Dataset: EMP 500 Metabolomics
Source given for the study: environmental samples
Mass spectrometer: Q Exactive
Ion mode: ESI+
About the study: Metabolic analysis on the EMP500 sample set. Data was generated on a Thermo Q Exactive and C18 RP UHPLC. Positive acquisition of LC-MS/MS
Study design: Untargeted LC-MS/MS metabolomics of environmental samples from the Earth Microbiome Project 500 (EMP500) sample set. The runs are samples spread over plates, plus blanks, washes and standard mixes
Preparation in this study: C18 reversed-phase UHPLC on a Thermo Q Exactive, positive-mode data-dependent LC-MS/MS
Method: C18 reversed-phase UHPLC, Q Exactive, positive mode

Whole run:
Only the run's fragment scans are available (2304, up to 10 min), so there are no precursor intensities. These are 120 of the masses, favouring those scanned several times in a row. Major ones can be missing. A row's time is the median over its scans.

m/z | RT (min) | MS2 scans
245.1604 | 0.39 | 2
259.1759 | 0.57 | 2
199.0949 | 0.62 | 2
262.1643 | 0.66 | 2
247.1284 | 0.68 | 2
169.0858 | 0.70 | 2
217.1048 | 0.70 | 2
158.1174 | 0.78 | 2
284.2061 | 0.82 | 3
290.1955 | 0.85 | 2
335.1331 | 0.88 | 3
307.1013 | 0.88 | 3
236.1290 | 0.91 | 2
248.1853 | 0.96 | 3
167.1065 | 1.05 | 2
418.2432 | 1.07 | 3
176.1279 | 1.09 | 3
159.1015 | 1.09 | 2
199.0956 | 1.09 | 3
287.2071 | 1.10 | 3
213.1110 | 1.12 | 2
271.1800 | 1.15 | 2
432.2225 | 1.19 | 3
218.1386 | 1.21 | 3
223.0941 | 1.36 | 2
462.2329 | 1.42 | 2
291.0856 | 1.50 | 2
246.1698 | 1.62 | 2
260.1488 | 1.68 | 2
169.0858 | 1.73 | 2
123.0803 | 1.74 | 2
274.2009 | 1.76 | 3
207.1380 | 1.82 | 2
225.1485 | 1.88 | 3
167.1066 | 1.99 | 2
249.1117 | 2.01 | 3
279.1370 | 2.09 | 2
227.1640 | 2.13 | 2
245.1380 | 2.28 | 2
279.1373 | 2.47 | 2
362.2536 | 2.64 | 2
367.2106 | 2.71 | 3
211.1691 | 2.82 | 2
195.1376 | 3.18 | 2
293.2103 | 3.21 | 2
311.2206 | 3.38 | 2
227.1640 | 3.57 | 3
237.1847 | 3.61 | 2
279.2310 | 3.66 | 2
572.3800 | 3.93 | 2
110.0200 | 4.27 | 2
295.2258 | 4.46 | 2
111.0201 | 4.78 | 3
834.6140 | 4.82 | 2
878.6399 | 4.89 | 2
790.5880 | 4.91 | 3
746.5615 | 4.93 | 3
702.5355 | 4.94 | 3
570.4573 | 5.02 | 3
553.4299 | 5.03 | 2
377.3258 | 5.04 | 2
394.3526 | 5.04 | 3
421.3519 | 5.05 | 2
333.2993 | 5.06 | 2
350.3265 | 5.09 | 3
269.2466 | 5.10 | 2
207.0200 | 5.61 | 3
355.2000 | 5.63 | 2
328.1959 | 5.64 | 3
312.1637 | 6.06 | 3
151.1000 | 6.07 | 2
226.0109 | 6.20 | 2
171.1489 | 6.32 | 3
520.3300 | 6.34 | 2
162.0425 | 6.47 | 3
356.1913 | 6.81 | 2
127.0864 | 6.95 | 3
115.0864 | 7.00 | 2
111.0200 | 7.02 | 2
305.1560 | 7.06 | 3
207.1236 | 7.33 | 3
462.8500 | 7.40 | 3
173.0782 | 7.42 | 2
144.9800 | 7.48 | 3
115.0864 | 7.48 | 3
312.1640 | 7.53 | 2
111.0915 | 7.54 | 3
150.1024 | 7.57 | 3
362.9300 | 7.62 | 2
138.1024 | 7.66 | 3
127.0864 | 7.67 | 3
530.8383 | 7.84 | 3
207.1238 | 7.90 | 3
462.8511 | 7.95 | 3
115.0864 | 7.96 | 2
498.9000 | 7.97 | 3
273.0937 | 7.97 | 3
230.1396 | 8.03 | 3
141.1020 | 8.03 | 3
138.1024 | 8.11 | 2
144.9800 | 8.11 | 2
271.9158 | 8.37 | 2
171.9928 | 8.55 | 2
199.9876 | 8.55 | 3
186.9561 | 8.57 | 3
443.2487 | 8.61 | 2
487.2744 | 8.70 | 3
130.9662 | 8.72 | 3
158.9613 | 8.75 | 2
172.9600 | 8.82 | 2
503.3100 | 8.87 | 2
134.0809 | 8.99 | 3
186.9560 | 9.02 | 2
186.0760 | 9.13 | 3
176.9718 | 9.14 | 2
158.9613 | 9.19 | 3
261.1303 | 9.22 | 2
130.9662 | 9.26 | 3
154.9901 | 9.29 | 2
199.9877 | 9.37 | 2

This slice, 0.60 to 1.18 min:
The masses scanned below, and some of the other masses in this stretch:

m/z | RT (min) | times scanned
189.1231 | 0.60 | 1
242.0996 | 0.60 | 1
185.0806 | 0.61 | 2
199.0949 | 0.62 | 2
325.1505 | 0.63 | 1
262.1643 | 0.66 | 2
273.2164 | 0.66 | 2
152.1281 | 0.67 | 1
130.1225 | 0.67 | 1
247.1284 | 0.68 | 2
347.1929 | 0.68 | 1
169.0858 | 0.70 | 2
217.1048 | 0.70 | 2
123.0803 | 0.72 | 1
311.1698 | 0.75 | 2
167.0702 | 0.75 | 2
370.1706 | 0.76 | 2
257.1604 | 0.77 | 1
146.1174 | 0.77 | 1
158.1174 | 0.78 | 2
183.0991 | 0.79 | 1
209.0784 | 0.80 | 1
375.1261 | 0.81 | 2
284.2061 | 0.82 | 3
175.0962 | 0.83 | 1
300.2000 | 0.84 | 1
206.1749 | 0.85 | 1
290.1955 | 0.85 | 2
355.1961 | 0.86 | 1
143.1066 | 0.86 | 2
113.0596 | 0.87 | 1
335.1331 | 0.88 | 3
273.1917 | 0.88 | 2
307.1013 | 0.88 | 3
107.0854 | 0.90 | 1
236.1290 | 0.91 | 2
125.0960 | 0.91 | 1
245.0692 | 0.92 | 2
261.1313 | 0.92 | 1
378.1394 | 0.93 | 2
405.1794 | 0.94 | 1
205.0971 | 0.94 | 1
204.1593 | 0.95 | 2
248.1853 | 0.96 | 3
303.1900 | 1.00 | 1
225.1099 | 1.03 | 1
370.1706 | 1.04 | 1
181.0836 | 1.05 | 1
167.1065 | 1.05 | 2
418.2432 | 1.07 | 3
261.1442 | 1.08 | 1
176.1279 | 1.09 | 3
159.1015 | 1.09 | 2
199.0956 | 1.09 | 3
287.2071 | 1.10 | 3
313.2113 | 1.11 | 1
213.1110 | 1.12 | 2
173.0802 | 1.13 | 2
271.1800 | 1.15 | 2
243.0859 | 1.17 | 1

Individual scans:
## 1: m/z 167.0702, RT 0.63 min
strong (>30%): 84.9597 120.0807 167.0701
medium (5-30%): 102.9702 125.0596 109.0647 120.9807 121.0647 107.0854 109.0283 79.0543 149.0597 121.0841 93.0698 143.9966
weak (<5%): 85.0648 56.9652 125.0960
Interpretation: Mass differences fit C2H2O to 125.0596. Fragments with one fitting formula: 125.0596 C7H9O2+, 121.0647 C8H9O+, 109.0647 C7H9O+, 109.0283 C6H5O2+, 107.0854 C8H11+, 93.0698 C7H9+, 79.0543 C6H7+.

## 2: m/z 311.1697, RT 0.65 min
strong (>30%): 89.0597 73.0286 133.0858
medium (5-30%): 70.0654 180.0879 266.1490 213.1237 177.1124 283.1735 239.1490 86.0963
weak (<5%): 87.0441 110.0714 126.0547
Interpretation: Mass differences fit CH3NO to 266.1490. Fragments with one fitting formula: 133.0858 C6H13O3+, 89.0597 C4H9O2+, 86.0963 C5H12N+, 73.0286 C3H5O2+, 70.0654 C4H8N+. Possible markers: 133.0858 (polyethylene glycol unit), 89.0597 (polyethylene glycol unit), 70.0654 (proline immonium).

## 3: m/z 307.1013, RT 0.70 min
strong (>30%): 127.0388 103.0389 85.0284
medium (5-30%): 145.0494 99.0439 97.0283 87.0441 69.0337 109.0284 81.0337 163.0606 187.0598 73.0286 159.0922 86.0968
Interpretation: The ion is C12H19O9+. (p = 1.00).
Fragment ions:
  69.0337: C4H5O+
  73.0286: C3H5O2+
  81.0337: C5H5O+
  85.0284: C4H5O2+
  87.0441: C4H7O2+
  97.0283: C5H5O2+
  99.0439: C5H7O2+
  103.0389: C4H7O3+
  109.0284: C6H5O2+
  127.0388: C6H7O3+
  145.0494: C6H9O4+
  163.0606: C6H11O5+
  187.0598: C8H11O5+

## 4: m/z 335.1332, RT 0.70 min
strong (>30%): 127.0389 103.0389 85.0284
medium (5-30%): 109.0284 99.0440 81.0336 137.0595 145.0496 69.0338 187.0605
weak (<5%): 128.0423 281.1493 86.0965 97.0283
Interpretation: The ion is C14H23O9+. (p = 0.99).
Fragment ions:
  69.0338: C4H5O+
  81.0336: C5H5O+
  85.0284: C4H5O2+
  97.0283: C5H5O2+
  99.0440: C5H7O2+
  103.0389: C4H7O3+
  109.0284: C6H5O2+
  127.0389: C6H7O3+
  137.0595: C8H9O2+
  145.0496: C6H9O4+
  187.0605: C8H11O5+

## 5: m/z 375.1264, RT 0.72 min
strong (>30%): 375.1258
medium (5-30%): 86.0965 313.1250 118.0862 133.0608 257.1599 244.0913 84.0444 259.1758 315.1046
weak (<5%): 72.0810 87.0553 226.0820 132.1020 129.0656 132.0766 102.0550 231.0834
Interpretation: Mass differences fit C2H4O2 to 315.1046. Fragments with one fitting formula: 132.1020 C6H14NO2+, 129.0656 C5H9N2O2+, 118.0862 C5H12NO2+, 102.0550 C4H8NO2+, 87.0553 C3H7N2O+, 86.0965 C5H12N+, 84.0444 C4H6NO+, 72.0810 C4H10N+. Possible markers: 86.0965 (leucine or isoleucine immonium), 84.0444 (glutamate or glutamine fragment).

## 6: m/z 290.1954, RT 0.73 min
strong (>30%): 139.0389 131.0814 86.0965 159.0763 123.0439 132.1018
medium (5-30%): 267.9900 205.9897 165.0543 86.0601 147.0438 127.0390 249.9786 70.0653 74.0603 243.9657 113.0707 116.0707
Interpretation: Best ion formula, uncertain: C14H28NO5+. This ion alone may not settle the call. (p = 0.53).
Fragment ions:
  70.0653: C4H8N+
  74.0603: C3H8NO+
  86.0601: C4H8NO+
  86.0965: C5H12N+
  116.0707: C5H10NO2+
  123.0439: C7H7O2+
  127.0390: C6H7O3+
  132.1018: C6H14NO2+
  139.0389: C7H7O3+
  147.0438: C9H7O2+

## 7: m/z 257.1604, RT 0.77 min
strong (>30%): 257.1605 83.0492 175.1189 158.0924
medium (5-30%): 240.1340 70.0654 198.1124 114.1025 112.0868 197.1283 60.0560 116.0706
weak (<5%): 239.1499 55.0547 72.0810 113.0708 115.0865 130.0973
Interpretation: The ion is C11H21N4O3+. (p = 0.96). Likely class: Carboxylic acids and derivatives.
Fragment ions:
  55.0547: C4H7+
  70.0654: C4H8N+
  72.0810: C4H10N+
  83.0492: C5H7O+
  112.0868: C5H10N3+
  113.0708: C5H9N2O+
  114.1025: C5H12N3+
  115.0865: C5H11N2O+
  116.0706: C5H10NO2+
  130.0973: C5H12N3O+
  158.0924: C6H12N3O2+
  175.1189: C6H15N4O2+
  197.1283: C10H17N2O2+
  198.1124: C10H16NO3+
  239.1499: C11H19N4O2+
  240.1340: C11H18N3O3+
  257.1605: C11H21N4O3+ (precursor)

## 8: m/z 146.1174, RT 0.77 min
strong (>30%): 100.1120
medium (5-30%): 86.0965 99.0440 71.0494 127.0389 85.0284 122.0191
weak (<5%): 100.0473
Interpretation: The ion is C7H16NO2+. (p = 1.00).
Fragment ions:
  71.0494: C4H7O+
  86.0965: C5H12N+
  100.1120: C6H14N+

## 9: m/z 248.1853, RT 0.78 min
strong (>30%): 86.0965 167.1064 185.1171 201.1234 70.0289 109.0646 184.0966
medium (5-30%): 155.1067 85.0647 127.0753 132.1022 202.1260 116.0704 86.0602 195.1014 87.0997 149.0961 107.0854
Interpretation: The ion is C12H26NO4+. (p = 0.90).
Fragment ions:
  85.0647: C5H9O+
  107.0854: C8H11+
  109.0646: C7H9O+
  127.0753: C7H11O2+
  149.0961: C10H13O+
  155.1067: C9H15O2+
  167.1064: C10H15O2+
  185.1171: C10H17O3+

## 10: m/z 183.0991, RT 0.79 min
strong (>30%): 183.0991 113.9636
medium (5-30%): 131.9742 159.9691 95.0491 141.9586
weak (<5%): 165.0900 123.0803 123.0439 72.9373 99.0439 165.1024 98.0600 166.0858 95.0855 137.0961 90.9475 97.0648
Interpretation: Best ion formula, uncertain: C6H11N6O+. A better scan would help confirm this.

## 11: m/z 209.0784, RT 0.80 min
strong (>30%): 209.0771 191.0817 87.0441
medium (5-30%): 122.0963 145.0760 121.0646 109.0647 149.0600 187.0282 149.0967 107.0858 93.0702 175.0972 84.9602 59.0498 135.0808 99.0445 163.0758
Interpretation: Best ion formula, uncertain: C9H14NaO4+. A better scan would help confirm this.

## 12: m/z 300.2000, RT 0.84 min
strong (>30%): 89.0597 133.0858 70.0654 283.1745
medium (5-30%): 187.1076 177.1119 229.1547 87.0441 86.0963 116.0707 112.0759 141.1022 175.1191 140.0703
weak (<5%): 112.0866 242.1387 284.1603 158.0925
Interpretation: The ion is C12H30NO7+. (p = 1.00).
Fragment ions:
  87.0441: C4H7O2+
  89.0597: C4H9O2+
  133.0858: C6H13O3+
  283.1745: C12H27O7+

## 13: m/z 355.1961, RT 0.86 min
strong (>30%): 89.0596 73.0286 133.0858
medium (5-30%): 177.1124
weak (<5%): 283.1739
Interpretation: Likely formula C15H30O9 ([M+H]+, ion C15H31O9+). (p = 0.98).
Fragment ions:
  73.0286: C3H5O2+
  89.0596: C4H9O2+
  133.0858: C6H13O3+
  177.1124: C8H17O4+
  283.1739: C12H27O7+
Ranked candidates for C15H30O9 [M+H]+:
  O=COCCOCCOCCOCCOCCOCCOCCO (in silico) 22%
  none of these 78%

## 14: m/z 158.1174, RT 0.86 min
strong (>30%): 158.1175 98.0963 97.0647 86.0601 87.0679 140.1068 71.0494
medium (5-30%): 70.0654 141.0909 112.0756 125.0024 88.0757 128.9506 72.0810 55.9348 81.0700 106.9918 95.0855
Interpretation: The ion is C8H16NO2+. (p = 0.99).
Fragment ions:
  70.0654: C4H8N+
  71.0494: C4H7O+
  72.0810: C4H10N+
  81.0700: C6H9+
  86.0601: C4H8NO+
  88.0757: C4H10NO+
  95.0855: C7H11+
  97.0647: C6H9O+
  98.0963: C6H12N+
  112.0756: C6H10NO+
  140.1068: C8H14NO+
  141.0909: C8H13O2+
  158.1175: C8H16NO2+ (precursor)

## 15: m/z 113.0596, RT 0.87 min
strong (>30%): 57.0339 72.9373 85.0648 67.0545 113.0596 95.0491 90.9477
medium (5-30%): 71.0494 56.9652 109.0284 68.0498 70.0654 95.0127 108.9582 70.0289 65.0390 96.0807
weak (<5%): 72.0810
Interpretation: Possibly a dimer of the ion at 57.0339. Mass differences fit H2O to 95.0491, CO to 85.0648, C2H2O to 71.0494, CH2O2 to 67.0545. Fragments with one fitting formula: 95.0491 C6H7O+, 85.0648 C5H9O+, 71.0494 C4H7O+, 70.0289 C3H4NO+, 68.0498 C4H6N+, 67.0545 C5H7+, 65.0390 C5H5+, 57.0339 C3H5O+.

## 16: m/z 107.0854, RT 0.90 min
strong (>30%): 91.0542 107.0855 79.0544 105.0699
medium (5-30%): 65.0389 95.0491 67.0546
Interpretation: The ion is C8H11+. (p = 1.00).
Fragment ions:
  65.0389: C5H5+
  67.0546: C5H7+
  79.0544: C6H7+
  91.0542: C7H7+
  107.0855: C8H11+ (precursor)

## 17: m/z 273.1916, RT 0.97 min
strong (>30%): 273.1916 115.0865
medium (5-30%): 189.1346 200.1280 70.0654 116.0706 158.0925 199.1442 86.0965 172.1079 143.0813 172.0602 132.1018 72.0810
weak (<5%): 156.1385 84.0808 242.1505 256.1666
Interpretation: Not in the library, but it fragments like Arg-C5:0 (CCCCC(=O)NC(CCCNC(=N)N)C(=O)O) offset by +14.0157 = +CH2. (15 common, 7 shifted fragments) Ion C12H25N4O3+, neutral C12H24N4O3. The link is tentative.
Fragment ions:
  70.0654: C4H8N+
  72.0810: C4H10N+
  84.0808: C5H10N+
  86.0965: C5H12N+
  115.0865: C5H11N2O+
  116.0706: C5H10NO2+
  156.1385: C9H18NO+
  158.0925: C6H12N3O2+
  172.1079: C7H14N3O2+
  189.1346: C7H17N4O2+
  199.1442: C10H19N2O2+
  200.1280: C10H18NO3+
  242.1505: C11H20N3O3+
  256.1666: C12H22N3O3+
  273.1916: C12H25N4O3+ (precursor)

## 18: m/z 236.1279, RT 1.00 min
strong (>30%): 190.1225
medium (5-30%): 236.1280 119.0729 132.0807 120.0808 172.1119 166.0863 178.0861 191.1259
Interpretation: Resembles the [M+H]+ spectrum of a known compound (O=C(O)C(Cc1ccccc1)NCC(O)C(O)CO, m/z 270.1336); the precursor differs by -H2O2. (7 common, 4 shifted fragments) That gives C13H17NO3 ([M+H]+). Likely change: H2O2 fewer. The link is tentative.
Fragment ions:
  120.0808: C8H10N+
  132.0807: C9H10N+
  166.0863: C9H12NO2+
  172.1119: C12H14N+
  178.0861: C10H12NO2+
  190.1225: C12H16NO+
  236.1280: C13H18NO3+ (precursor)

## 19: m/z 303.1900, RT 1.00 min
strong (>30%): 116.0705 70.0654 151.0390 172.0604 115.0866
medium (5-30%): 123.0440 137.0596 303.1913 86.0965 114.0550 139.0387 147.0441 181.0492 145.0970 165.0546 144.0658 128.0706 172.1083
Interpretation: Likely formula C14H26N2O5 ([M+H]+, ion C14H27N2O5+). (p = 0.93).
Fragment ions:
  70.0654: C4H8N+
  86.0965: C5H12N+
  114.0550: C5H8NO2+
  115.0866: C5H11N2O+
  116.0705: C5H10NO2+
  123.0440: C7H7O2+
  128.0706: C6H10NO2+
  137.0596: C8H9O2+
  139.0387: C7H7O3+
  144.0658: C6H10NO3+
  145.0970: C6H13N2O2+
  147.0441: C9H7O2+
  151.0390: C8H7O3+
  165.0546: C9H9O3+
  172.0604: C7H10NO4+
  303.1913: C14H27N2O5+ (precursor)
Ranked candidates for C14H26N2O5 [M+H]+:
  9-[[(1S)-4-amino-1-carboxybutyl]amino]-9-oxononanoic acid, NCCCC(NC(=O)CCCCCCCC(=O)O)C(=O)O 29%
  none of these 71%

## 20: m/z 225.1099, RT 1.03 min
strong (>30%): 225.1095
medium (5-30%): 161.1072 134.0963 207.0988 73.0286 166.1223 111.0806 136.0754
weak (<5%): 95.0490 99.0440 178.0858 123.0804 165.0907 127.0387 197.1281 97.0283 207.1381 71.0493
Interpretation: Mass differences fit H2O to 207.0988. Fragments with one fitting formula: 161.1072 C10H13N2+, 134.0963 C9H12N+, 111.0806 C7H11O+, 99.0440 C5H7O2+, 73.0286 C3H5O2+, 71.0493 C4H7O+.

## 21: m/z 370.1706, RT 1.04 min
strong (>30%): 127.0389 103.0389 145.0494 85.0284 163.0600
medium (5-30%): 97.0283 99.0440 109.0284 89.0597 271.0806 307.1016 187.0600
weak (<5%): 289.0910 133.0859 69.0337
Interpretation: Likely formula C14H24O10 ([M+NH4]+, ion C14H28NO10+). (p = 1.00).
Fragment ions:
  69.0337: C4H5O+
  85.0284: C4H5O2+
  89.0597: C4H9O2+
  97.0283: C5H5O2+
  99.0440: C5H7O2+
  103.0389: C4H7O3+
  109.0284: C6H5O2+
  127.0389: C6H7O3+
  133.0859: C6H13O3+
  145.0494: C6H9O4+
  163.0600: C6H11O5+
  187.0600: C8H11O5+
  271.0806: C12H15O7+
  289.0910: C12H17O8+
  307.1016: C12H19O9+
Ranked candidates for C14H24O10 [M+NH4]+:
  CCOC1OC(COC(=O)CC(C)(O)CC(=O)O)C(O)C(O)C1O 23%
  CCOC1OC(CO)C(OC(=O)CC(C)(O)CC(=O)O)C(O)C1O 7%
  none of these 70%

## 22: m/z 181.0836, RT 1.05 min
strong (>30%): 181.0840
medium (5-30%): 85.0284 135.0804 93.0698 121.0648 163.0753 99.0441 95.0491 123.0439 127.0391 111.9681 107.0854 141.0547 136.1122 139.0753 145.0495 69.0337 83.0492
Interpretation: Fragments with one fitting formula: 123.0439 C7H7O2+, 99.0441 C5H7O2+, 85.0284 C4H5O2+, 83.0492 C5H7O+, 69.0337 C4H5O+.

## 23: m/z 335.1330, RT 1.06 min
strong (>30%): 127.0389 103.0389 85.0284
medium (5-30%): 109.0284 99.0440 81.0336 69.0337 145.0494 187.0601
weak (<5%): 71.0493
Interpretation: The ion is C14H23O9+. (p = 0.99).
Fragment ions:
  69.0337: C4H5O+
  71.0493: C4H7O+
  81.0336: C5H5O+
  85.0284: C4H5O2+
  99.0440: C5H7O2+
  103.0389: C4H7O3+
  109.0284: C6H5O2+
  127.0389: C6H7O3+
  145.0494: C6H9O4+
  187.0601: C8H11O5+

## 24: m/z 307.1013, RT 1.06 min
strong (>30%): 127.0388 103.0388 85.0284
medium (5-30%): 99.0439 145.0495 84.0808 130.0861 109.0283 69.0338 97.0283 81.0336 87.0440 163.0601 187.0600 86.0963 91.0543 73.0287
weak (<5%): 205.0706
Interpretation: Mass differences fit C6H10O5 to 145.0495, C6H12O6 to 127.0388. Fragments with one fitting formula: 103.0388 C4H7O3+, 99.0439 C5H7O2+, 97.0283 C5H5O2+, 91.0543 C7H7+, 87.0440 C4H7O2+, 86.0963 C5H12N+, 85.0284 C4H5O2+, 84.0808 C5H10N+, 81.0336 C5H5O+, 73.0287 C3H5O2+, 69.0338 C4H5O+. Possible markers: 84.0808 (lysine or pipecolate immonium).

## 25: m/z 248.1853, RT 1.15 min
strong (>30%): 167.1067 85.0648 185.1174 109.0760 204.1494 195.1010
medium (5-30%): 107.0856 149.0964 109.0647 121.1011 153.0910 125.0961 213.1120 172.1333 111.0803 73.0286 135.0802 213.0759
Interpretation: Likely formula C12H22O4 ([M+NH4]+, ion C12H26NO4+). (p = 0.81).
Fragment ions:
  73.0286: C3H5O2+
  85.0648: C5H9O+
  107.0856: C8H11+
  109.0647: C7H9O+
  111.0803: C7H11O+
  121.1011: C9H13+
  125.0961: C8H13O+
  135.0802: C9H11O+
  149.0964: C10H13O+
  153.0910: C9H13O2+
  167.1067: C10H15O2+
  172.1333: C9H18NO2+
  185.1174: C10H17O3+

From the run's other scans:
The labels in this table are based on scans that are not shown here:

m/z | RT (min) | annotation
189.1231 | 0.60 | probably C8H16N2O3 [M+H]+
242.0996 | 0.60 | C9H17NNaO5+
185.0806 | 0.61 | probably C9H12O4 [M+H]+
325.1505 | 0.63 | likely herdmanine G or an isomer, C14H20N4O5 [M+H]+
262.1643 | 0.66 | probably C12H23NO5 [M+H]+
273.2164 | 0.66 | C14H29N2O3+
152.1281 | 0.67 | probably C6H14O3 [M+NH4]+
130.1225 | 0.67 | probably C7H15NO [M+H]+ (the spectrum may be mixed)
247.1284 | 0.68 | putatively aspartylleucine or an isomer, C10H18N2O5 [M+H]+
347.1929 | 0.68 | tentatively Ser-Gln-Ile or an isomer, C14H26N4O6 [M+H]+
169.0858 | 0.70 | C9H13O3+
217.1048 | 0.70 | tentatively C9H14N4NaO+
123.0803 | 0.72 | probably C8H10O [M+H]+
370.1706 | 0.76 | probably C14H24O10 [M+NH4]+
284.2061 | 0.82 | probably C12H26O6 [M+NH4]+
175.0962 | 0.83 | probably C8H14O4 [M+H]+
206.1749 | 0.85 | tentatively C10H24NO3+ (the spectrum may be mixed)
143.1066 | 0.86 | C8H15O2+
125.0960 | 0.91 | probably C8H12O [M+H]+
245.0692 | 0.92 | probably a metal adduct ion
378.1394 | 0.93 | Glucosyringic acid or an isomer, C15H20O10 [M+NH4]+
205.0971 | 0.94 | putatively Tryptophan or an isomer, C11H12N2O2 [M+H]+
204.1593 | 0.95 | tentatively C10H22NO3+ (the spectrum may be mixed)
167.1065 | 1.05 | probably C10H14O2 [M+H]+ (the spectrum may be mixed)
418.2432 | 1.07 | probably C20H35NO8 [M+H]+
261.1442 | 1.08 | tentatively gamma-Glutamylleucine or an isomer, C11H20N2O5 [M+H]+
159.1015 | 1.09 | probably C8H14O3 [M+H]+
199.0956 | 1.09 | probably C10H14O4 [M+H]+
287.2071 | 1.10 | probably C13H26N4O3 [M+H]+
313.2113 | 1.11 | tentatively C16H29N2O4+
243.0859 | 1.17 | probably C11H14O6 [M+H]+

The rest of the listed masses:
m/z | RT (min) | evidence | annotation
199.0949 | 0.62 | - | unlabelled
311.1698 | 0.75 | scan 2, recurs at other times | unlabelled (perhaps background, or a peak's tail)
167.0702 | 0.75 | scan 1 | unlabelled
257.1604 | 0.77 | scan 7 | C11H21N4O3+
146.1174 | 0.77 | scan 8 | C7H16NO2+
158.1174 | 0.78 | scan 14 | C8H16NO2+
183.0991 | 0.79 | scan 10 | tentatively C6H11N6O+
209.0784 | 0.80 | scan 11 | tentatively C9H14NaO4+
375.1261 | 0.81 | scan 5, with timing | probably [M+Na]+ of the molecule that gives 370.1706 (C14H24O10)
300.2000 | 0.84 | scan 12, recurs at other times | C12H30NO7+ (perhaps background, or a peak's tail)
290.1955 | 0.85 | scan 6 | tentatively C14H28NO5+
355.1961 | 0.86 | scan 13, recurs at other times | probably C15H30O9 [M+H]+ (perhaps background, or a peak's tail)
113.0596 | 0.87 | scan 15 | unlabelled
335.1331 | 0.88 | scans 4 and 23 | C14H23O9+
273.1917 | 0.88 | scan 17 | C12H25N4O3+
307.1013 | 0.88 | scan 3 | C12H19O9+
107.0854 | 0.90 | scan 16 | C8H11+
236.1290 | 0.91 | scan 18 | probably C13H17NO3 [M+H]+
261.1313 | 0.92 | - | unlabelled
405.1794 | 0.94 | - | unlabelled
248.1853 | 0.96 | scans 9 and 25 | probably C12H22O4 [M+NH4]+
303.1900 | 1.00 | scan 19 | probably C14H26N2O5 [M+H]+
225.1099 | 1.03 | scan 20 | unlabelled
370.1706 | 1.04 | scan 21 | probably C14H24O10 [M+NH4]+
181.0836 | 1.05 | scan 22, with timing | probably [M+Na]+ of the molecule that gives 159.1015 (C8H14O3)
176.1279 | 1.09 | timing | probably [M+NH4]+ of the molecule that gives 159.1015 (C8H14O3)
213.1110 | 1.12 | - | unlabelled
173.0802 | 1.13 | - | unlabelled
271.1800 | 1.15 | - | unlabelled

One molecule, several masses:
- At 0.76 min, 2 masses probably come from one molecule, C14H24O10: 370.1706 [M+NH4]+ and 375.1261 [M+Na]+.
- At 1.09 min, 3 masses probably come from one molecule, C8H14O3: 159.1015 [M+H]+, 181.0836 [M+Na]+ and 176.1279 [M+NH4]+.